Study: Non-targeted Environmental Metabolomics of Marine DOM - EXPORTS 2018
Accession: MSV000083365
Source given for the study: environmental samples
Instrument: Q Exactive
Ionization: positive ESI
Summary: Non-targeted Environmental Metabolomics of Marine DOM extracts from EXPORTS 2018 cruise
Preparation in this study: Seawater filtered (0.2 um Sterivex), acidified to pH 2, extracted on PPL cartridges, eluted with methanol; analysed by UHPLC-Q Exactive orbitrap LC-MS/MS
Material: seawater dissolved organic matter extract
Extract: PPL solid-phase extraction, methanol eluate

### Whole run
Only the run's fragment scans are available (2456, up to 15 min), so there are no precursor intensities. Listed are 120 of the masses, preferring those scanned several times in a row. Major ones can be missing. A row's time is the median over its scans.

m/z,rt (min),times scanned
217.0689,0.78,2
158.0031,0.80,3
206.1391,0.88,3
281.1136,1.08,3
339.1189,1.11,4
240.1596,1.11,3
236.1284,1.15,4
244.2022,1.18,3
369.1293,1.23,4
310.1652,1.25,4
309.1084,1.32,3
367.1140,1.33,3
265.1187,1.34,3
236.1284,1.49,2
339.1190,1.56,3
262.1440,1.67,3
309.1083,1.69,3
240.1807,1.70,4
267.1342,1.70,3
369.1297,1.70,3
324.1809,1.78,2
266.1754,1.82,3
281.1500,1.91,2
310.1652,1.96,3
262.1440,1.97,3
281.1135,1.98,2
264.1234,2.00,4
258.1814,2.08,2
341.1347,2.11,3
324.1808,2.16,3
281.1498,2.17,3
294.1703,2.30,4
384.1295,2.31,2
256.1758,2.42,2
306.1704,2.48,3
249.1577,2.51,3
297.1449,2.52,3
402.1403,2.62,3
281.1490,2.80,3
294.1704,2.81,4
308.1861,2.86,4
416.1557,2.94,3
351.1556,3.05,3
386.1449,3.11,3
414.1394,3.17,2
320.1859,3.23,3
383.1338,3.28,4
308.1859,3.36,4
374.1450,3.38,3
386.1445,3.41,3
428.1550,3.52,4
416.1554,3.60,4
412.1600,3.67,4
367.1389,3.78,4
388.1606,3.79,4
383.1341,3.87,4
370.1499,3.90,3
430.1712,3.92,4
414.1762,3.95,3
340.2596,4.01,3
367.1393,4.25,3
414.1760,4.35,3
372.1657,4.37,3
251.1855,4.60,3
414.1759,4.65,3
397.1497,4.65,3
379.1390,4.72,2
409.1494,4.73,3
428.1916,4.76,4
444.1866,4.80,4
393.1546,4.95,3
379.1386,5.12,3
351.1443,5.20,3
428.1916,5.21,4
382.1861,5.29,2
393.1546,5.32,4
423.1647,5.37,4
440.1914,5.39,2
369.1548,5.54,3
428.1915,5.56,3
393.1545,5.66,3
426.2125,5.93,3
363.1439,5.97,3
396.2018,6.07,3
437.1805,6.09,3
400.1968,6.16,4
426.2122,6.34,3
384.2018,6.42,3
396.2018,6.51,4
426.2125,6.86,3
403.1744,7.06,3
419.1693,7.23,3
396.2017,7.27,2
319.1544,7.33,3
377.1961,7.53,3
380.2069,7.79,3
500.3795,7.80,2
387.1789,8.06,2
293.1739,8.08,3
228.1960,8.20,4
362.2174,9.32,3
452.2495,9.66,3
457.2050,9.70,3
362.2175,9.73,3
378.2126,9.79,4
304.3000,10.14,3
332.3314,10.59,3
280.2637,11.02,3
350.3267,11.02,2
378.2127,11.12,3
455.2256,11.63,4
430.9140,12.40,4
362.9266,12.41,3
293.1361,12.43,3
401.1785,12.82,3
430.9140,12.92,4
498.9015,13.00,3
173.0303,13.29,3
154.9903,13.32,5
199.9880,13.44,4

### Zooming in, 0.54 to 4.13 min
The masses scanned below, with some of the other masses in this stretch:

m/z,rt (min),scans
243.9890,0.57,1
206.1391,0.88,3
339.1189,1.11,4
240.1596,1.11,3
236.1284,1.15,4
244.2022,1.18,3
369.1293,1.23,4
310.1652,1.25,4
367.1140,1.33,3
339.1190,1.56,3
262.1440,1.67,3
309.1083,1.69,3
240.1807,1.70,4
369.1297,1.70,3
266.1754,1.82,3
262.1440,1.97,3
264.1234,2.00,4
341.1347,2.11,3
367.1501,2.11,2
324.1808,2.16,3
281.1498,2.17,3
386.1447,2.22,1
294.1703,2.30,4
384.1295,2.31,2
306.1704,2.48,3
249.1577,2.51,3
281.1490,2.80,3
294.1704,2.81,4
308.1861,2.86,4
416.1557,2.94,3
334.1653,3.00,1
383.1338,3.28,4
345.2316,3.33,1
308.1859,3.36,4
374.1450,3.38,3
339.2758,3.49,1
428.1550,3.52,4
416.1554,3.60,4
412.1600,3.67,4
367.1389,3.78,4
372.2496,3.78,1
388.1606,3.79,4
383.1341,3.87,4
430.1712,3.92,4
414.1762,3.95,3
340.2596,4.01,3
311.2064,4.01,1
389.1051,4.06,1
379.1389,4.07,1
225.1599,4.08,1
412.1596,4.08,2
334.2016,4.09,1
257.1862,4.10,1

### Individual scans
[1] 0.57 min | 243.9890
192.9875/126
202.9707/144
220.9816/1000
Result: Reads as inorganic or metal-containing ion.

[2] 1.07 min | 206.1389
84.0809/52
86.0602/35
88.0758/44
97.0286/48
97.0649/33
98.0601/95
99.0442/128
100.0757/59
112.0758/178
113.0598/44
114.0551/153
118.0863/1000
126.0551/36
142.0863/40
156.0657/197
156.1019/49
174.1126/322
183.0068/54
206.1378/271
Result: C9H20NO4+; most likely C9H19NO4 as [M+H]+. No structure assigned.
Peaks: m/z 206.1378 C9H20NO4+ precursor | m/z 174.1126 C8H16NO3+ loss of CH4O | m/z 156.1019 C8H14NO2+ | m/z 118.0863 C5H12NO2+ loss of C4H8O2 | m/z 113.0598 C6H9O2+ | m/z 112.0758 C6H10NO+ | m/z 100.0757 C5H10NO+ | m/z 99.0442 C5H7O2+ | m/z 98.0601 C5H8NO+ | m/z 97.0286 C5H5O2+ | m/z 88.0758 C4H10NO+ | m/z 84.0809 C5H10N+

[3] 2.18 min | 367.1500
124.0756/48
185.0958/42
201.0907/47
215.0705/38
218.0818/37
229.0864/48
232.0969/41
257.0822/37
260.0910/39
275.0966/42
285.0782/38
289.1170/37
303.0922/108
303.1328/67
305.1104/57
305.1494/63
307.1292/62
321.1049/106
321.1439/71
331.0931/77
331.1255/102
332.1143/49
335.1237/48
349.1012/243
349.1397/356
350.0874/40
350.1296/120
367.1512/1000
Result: Mass differences fit H2O to 349.1397, CH2O2 to 321.1439, C2H4O2 to 307.1292, CH2O2 + H2O to 303.1328. Low-mass fragments fit 124.0756 C7H10NO+. Formula: undetermined. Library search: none.

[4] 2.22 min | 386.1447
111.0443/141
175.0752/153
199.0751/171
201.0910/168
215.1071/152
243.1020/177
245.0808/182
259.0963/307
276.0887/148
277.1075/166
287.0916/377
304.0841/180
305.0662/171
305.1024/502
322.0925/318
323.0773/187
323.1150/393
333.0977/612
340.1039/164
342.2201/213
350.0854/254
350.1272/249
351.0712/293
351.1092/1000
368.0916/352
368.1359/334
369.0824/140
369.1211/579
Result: Ion formula C17H24NO9+; adduct and structure open.
Peaks: m/z 340.1039 C15H18NO8+ loss of C2H6O | m/z 333.0977 C17H17O7+ loss of 2 H2O + NH3 | m/z 323.0773 C15H15O8+ | m/z 322.0925 C15H16NO7+ | m/z 305.1024 C16H17O6+ | m/z 305.0662 C15H13O7+ | m/z 287.0916 C16H15O5+ | m/z 277.1075 C15H17O5+ | m/z 259.0963 C15H15O4+ | m/z 245.0808 C14H13O4+ | m/z 243.1020 C15H15O3+ | m/z 215.1071 C14H15O2+ | m/z 201.0910 C13H13O2+ | m/z 199.0751 C13H11O2+ | m/z 175.0752 C11H11O2+ | m/z 111.0443 C6H7O2+

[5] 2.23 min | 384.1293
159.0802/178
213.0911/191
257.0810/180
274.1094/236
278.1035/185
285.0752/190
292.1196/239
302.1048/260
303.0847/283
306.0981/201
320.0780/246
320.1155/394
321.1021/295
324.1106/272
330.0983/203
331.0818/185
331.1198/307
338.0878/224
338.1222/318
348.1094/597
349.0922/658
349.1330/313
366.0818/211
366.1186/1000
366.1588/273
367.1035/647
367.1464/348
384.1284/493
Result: Ion formula C17H22NO9+; adduct and structure open.

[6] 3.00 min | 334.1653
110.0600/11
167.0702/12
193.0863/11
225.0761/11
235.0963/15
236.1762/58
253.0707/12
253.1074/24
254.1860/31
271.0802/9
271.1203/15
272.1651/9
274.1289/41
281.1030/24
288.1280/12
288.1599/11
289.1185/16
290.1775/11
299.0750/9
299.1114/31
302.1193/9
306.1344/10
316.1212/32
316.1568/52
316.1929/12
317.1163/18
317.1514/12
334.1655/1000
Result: Mass differences fit C2H4 to 306.1344, CH2O2 to 288.1599. Low-mass fragments fit 110.0600 C6H8NO+. Formula: undetermined. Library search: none.

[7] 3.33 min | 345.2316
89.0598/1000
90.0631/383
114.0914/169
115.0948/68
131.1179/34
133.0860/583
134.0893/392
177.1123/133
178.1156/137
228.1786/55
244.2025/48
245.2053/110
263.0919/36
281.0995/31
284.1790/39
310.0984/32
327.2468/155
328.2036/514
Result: [M+NH4]+ of C14H30O8, probably heptaethylene glycol, OCCOCCOCCOCCOCCOCCOCCO. Class: Organooxygen compounds. The selected precursor is its M+1 isotope peak.

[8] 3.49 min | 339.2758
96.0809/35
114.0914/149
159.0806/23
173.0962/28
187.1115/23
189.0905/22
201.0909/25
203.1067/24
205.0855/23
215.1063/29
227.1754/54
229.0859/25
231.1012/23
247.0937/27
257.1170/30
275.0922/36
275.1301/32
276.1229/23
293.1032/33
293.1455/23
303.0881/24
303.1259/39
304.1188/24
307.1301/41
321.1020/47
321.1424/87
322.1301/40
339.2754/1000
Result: Low-mass fragments fit 114.0914 C6H12NO+, 96.0809 C6H10N+. Formula: undetermined. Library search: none.

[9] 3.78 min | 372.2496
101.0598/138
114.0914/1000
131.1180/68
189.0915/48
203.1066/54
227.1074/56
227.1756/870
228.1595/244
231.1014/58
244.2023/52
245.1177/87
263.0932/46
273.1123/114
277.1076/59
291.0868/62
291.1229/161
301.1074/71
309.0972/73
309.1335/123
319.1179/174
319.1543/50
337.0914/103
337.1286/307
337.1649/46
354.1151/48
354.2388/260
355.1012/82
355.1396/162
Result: C18H34N3O5+; most likely C18H33N3O5 as [M+H]+. No structure assigned.
Peaks: m/z 354.2388 C18H32N3O4+ loss of H2O | m/z 244.2023 C12H26N3O2+ | m/z 228.1595 C12H22NO3+ | m/z 227.1756 C12H23N2O2+ | m/z 203.1066 C13H15O2+ | m/z 189.0915 C12H13O2+ | m/z 131.1180 C6H15N2O+ | m/z 114.0914 C6H12NO+ | m/z 101.0598 C5H9O2+

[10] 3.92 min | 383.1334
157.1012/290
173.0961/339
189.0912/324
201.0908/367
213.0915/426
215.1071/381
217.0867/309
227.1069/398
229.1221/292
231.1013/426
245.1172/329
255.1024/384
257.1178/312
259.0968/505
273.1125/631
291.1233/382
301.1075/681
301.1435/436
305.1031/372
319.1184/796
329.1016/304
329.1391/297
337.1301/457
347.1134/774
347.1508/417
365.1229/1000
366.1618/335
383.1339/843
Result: Ion formula C18H23O9+; adduct and structure open.
Peaks: m/z 383.1339 C18H23O9+ precursor | m/z 365.1229 C18H21O8+ loss of H2O | m/z 347.1134 C18H19O7+ loss of 2 H2O | m/z 329.1016 C18H17O6+ loss of 3 H2O | m/z 319.1184 C17H19O6+ loss of CH2O2 + H2O | m/z 305.1031 C16H17O6+ loss of C2H6O3 | m/z 301.1075 C17H17O5+ | m/z 291.1233 C16H19O5+ loss of C2H4O4 | m/z 273.1125 C16H17O4+ | m/z 259.0968 C15H15O4+ | m/z 257.1178 C16H17O3+ | m/z 255.1024 C16H15O3+ | m/z 245.1172 C15H17O3+ | m/z 231.1013 C14H15O3+ | m/z 229.1221 C15H17O2+ | m/z 227.1069 C15H15O2+ | m/z 217.0867 C13H13O3+ | m/z 215.1071 C14H15O2+ | m/z 213.0915 C14H13O2+ | m/z 201.0908 C13H13O2+ | m/z 189.0912 C12H13O2+ | m/z 173.0961 C12H13O+ | m/z 157.1012 C12H13+

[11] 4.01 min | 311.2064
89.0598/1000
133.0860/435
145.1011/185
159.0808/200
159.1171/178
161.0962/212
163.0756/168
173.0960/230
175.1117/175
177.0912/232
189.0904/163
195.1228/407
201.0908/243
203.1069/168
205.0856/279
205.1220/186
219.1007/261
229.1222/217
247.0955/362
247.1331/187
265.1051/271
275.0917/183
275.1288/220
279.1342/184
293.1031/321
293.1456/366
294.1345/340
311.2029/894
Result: Low-mass fragments fit 133.0860 C6H13O3+, 89.0598 C4H9O2+. Possible markers: 133.0860 (polyethylene glycol unit), 89.0598 (polyethylene glycol unit). Formula: undetermined. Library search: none.

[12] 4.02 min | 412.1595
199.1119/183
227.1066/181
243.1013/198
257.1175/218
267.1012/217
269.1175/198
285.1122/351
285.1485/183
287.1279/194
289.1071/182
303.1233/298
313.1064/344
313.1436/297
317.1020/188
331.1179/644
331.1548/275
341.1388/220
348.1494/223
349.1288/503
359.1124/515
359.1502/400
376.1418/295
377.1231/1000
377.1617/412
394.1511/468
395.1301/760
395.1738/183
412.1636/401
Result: Ion formula C19H26NO9+; adduct and structure open.
Peaks: m/z 412.1636 C19H26NO9+ precursor | m/z 394.1511 C19H24NO8+ loss of H2O | m/z 377.1231 C19H21O8+ loss of H2O + NH3 | m/z 359.1124 C19H19O7+ loss of 2 H2O + NH3 | m/z 349.1288 C18H21O7+ loss of CH5NO2 | m/z 331.1179 C18H19O6+ | m/z 317.1020 C17H17O6+ | m/z 313.1064 C18H17O5+ | m/z 303.1233 C17H19O5+ | m/z 289.1071 C16H17O5+ | m/z 287.1279 C17H19O4+ | m/z 285.1485 C18H21O3+ | m/z 285.1122 C17H17O4+ | m/z 269.1175 C17H17O3+ | m/z 267.1012 C17H15O3+ | m/z 257.1175 C16H17O3+ | m/z 243.1013 C15H15O3+ | m/z 227.1066 C15H15O2+ | m/z 199.1119 C14H15O+

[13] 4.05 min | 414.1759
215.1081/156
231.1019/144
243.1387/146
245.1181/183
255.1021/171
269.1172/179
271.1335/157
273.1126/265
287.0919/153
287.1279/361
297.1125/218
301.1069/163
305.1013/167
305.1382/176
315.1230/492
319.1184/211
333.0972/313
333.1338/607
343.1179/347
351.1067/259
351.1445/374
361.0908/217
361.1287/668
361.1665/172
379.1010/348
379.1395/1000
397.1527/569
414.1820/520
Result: Mass differences fit H2O + NH3 to 379.1395. Ranked ion formulas (unconfirmed): C19H28NO9+ 0.85. If right, neutral C19H24O9, [M+NH4]+. If C19H28NO9+: peaks explained: 379.1395 C19H23O8+, 361.1287 C19H21O7+, 351.1445 C18H23O7+, 343.1179 C19H19O6+, 333.1338 C18H21O6+, 333.0972 C17H17O7+, 319.1184 C17H19O6+, 315.1230 C18H19O5+, 305.1382 C17H21O5+, 305.1013 C16H17O6+, 301.1069 C17H17O5+, 297.1125 C18H17O4+, 287.1279 C17H19O4+, 287.0919 C16H15O5+, 273.1126 C16H17O4+, 271.1335 C17H19O3+, 269.1172 C17H17O3+, 255.1021 C16H15O3+, 245.1181 C15H17O3+, 243.1387 C16H19O2+, 231.1019 C14H15O3+. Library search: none.

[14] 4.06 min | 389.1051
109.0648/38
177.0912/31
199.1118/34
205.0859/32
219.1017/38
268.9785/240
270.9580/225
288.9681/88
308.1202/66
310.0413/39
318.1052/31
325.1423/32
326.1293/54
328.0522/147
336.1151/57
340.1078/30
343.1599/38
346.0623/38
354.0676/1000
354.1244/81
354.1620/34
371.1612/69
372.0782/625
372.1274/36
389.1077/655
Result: Mass differences fit NH3 to 372.0782, H2O + NH3 to 354.0676. Ranked ion formulas (unconfirmed): C23H18ClN2O2+ 0.72; C14H22N4O5PS+ 0.11. If right, neutral C23H17ClN2O2, [M+H]+. If C23H18ClN2O2+: peaks explained: 372.0782 C23H15ClNO2+, 354.0676 C23H13ClNO+, 328.0522 C21H11ClNO+. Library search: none.

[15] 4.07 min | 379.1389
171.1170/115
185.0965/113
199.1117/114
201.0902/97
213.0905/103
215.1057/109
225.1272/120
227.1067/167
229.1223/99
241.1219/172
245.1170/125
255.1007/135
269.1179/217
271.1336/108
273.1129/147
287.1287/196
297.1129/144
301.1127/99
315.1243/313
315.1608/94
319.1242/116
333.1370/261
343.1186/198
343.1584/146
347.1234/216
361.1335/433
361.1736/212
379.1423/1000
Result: Mass differences fit 2 H2O to 343.1186. Low-mass fragments fit 171.1170 C13H15+. Formula: undetermined. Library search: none.

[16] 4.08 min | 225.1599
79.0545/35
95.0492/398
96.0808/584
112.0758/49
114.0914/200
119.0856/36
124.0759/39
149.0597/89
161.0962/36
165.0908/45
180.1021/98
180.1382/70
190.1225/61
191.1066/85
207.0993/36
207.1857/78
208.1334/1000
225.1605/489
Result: Ion formula C12H21N2O2+; adduct and structure open.
Peaks: m/z 225.1605 C12H21N2O2+ precursor | m/z 208.1334 C12H18NO2+ loss of NH3 | m/z 190.1225 C12H16NO+ loss of H2O + NH3 | m/z 180.1382 C11H18NO+ loss of CH3NO | m/z 180.1021 C10H14NO2+ loss of C2H7N | m/z 165.0908 C10H13O2+ loss of C2H8N2 | m/z 114.0914 C6H12NO+ | m/z 112.0758 C6H10NO+ | m/z 96.0808 C6H10N+ | m/z 95.0492 C6H7O+

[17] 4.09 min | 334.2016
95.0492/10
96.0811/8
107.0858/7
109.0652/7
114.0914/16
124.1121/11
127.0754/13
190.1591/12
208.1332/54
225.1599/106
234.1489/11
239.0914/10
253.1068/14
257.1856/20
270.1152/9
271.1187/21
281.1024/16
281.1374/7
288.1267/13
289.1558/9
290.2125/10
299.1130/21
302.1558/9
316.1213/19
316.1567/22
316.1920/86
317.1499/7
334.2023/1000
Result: Ion formula C19H28NO4+; adduct and structure open. A better scan would help confirm this.

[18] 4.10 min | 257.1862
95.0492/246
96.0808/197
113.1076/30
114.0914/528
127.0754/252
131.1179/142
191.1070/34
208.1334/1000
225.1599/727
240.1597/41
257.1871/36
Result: Ion formula C13H25N2O3+; adduct and structure open.
Peaks: m/z 257.1871 C13H25N2O3+ precursor | m/z 240.1597 C13H22NO3+ loss of NH3 | m/z 225.1599 C12H21N2O2+ loss of CH4O | m/z 208.1334 C12H18NO2+ | m/z 131.1179 C6H15N2O+ | m/z 127.0754 C7H11O2+ | m/z 114.0914 C6H12NO+ | m/z 96.0808 C6H10N+ | m/z 95.0492 C6H7O+

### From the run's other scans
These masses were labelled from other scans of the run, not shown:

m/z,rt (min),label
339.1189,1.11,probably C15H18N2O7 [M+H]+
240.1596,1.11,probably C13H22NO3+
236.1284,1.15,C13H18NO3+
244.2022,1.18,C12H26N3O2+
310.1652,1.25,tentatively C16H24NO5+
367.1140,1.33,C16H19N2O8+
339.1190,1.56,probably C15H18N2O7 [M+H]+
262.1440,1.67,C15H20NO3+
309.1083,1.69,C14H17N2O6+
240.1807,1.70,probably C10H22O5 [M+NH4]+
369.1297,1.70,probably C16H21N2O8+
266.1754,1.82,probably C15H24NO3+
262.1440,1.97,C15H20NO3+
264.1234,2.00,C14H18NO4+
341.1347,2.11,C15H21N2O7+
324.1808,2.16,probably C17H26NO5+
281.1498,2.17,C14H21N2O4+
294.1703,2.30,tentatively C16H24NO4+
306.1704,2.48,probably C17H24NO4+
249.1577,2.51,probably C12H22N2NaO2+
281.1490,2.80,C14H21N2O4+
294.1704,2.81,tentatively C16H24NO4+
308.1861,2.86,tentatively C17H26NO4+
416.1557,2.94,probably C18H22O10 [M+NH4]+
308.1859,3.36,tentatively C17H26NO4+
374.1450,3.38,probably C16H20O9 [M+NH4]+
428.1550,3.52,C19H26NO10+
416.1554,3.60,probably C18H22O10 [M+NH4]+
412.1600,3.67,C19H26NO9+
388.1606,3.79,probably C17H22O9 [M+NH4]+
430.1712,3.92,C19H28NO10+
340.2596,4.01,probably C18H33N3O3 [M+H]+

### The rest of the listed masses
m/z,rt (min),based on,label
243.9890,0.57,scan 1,probably an inorganic or metal-containing ion
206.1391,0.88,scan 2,probably C9H19NO4 [M+H]+
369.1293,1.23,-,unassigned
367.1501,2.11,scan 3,unassigned
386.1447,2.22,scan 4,C17H24NO9+
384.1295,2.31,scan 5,probably C17H22NO9+
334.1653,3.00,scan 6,unassigned
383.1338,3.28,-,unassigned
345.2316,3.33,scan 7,perhaps an isotope peak of C14H34NO8+
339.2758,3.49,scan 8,unassigned
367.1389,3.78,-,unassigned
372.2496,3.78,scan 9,probably C18H33N3O5 [M+H]+
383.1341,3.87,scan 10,C18H23O9+
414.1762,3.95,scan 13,unassigned
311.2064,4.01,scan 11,unassigned
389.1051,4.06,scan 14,unassigned
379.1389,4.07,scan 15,unassigned
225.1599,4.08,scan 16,C12H21N2O2+
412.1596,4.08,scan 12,C19H26NO9+
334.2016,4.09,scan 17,probably C19H28NO4+
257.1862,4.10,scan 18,C13H25N2O3+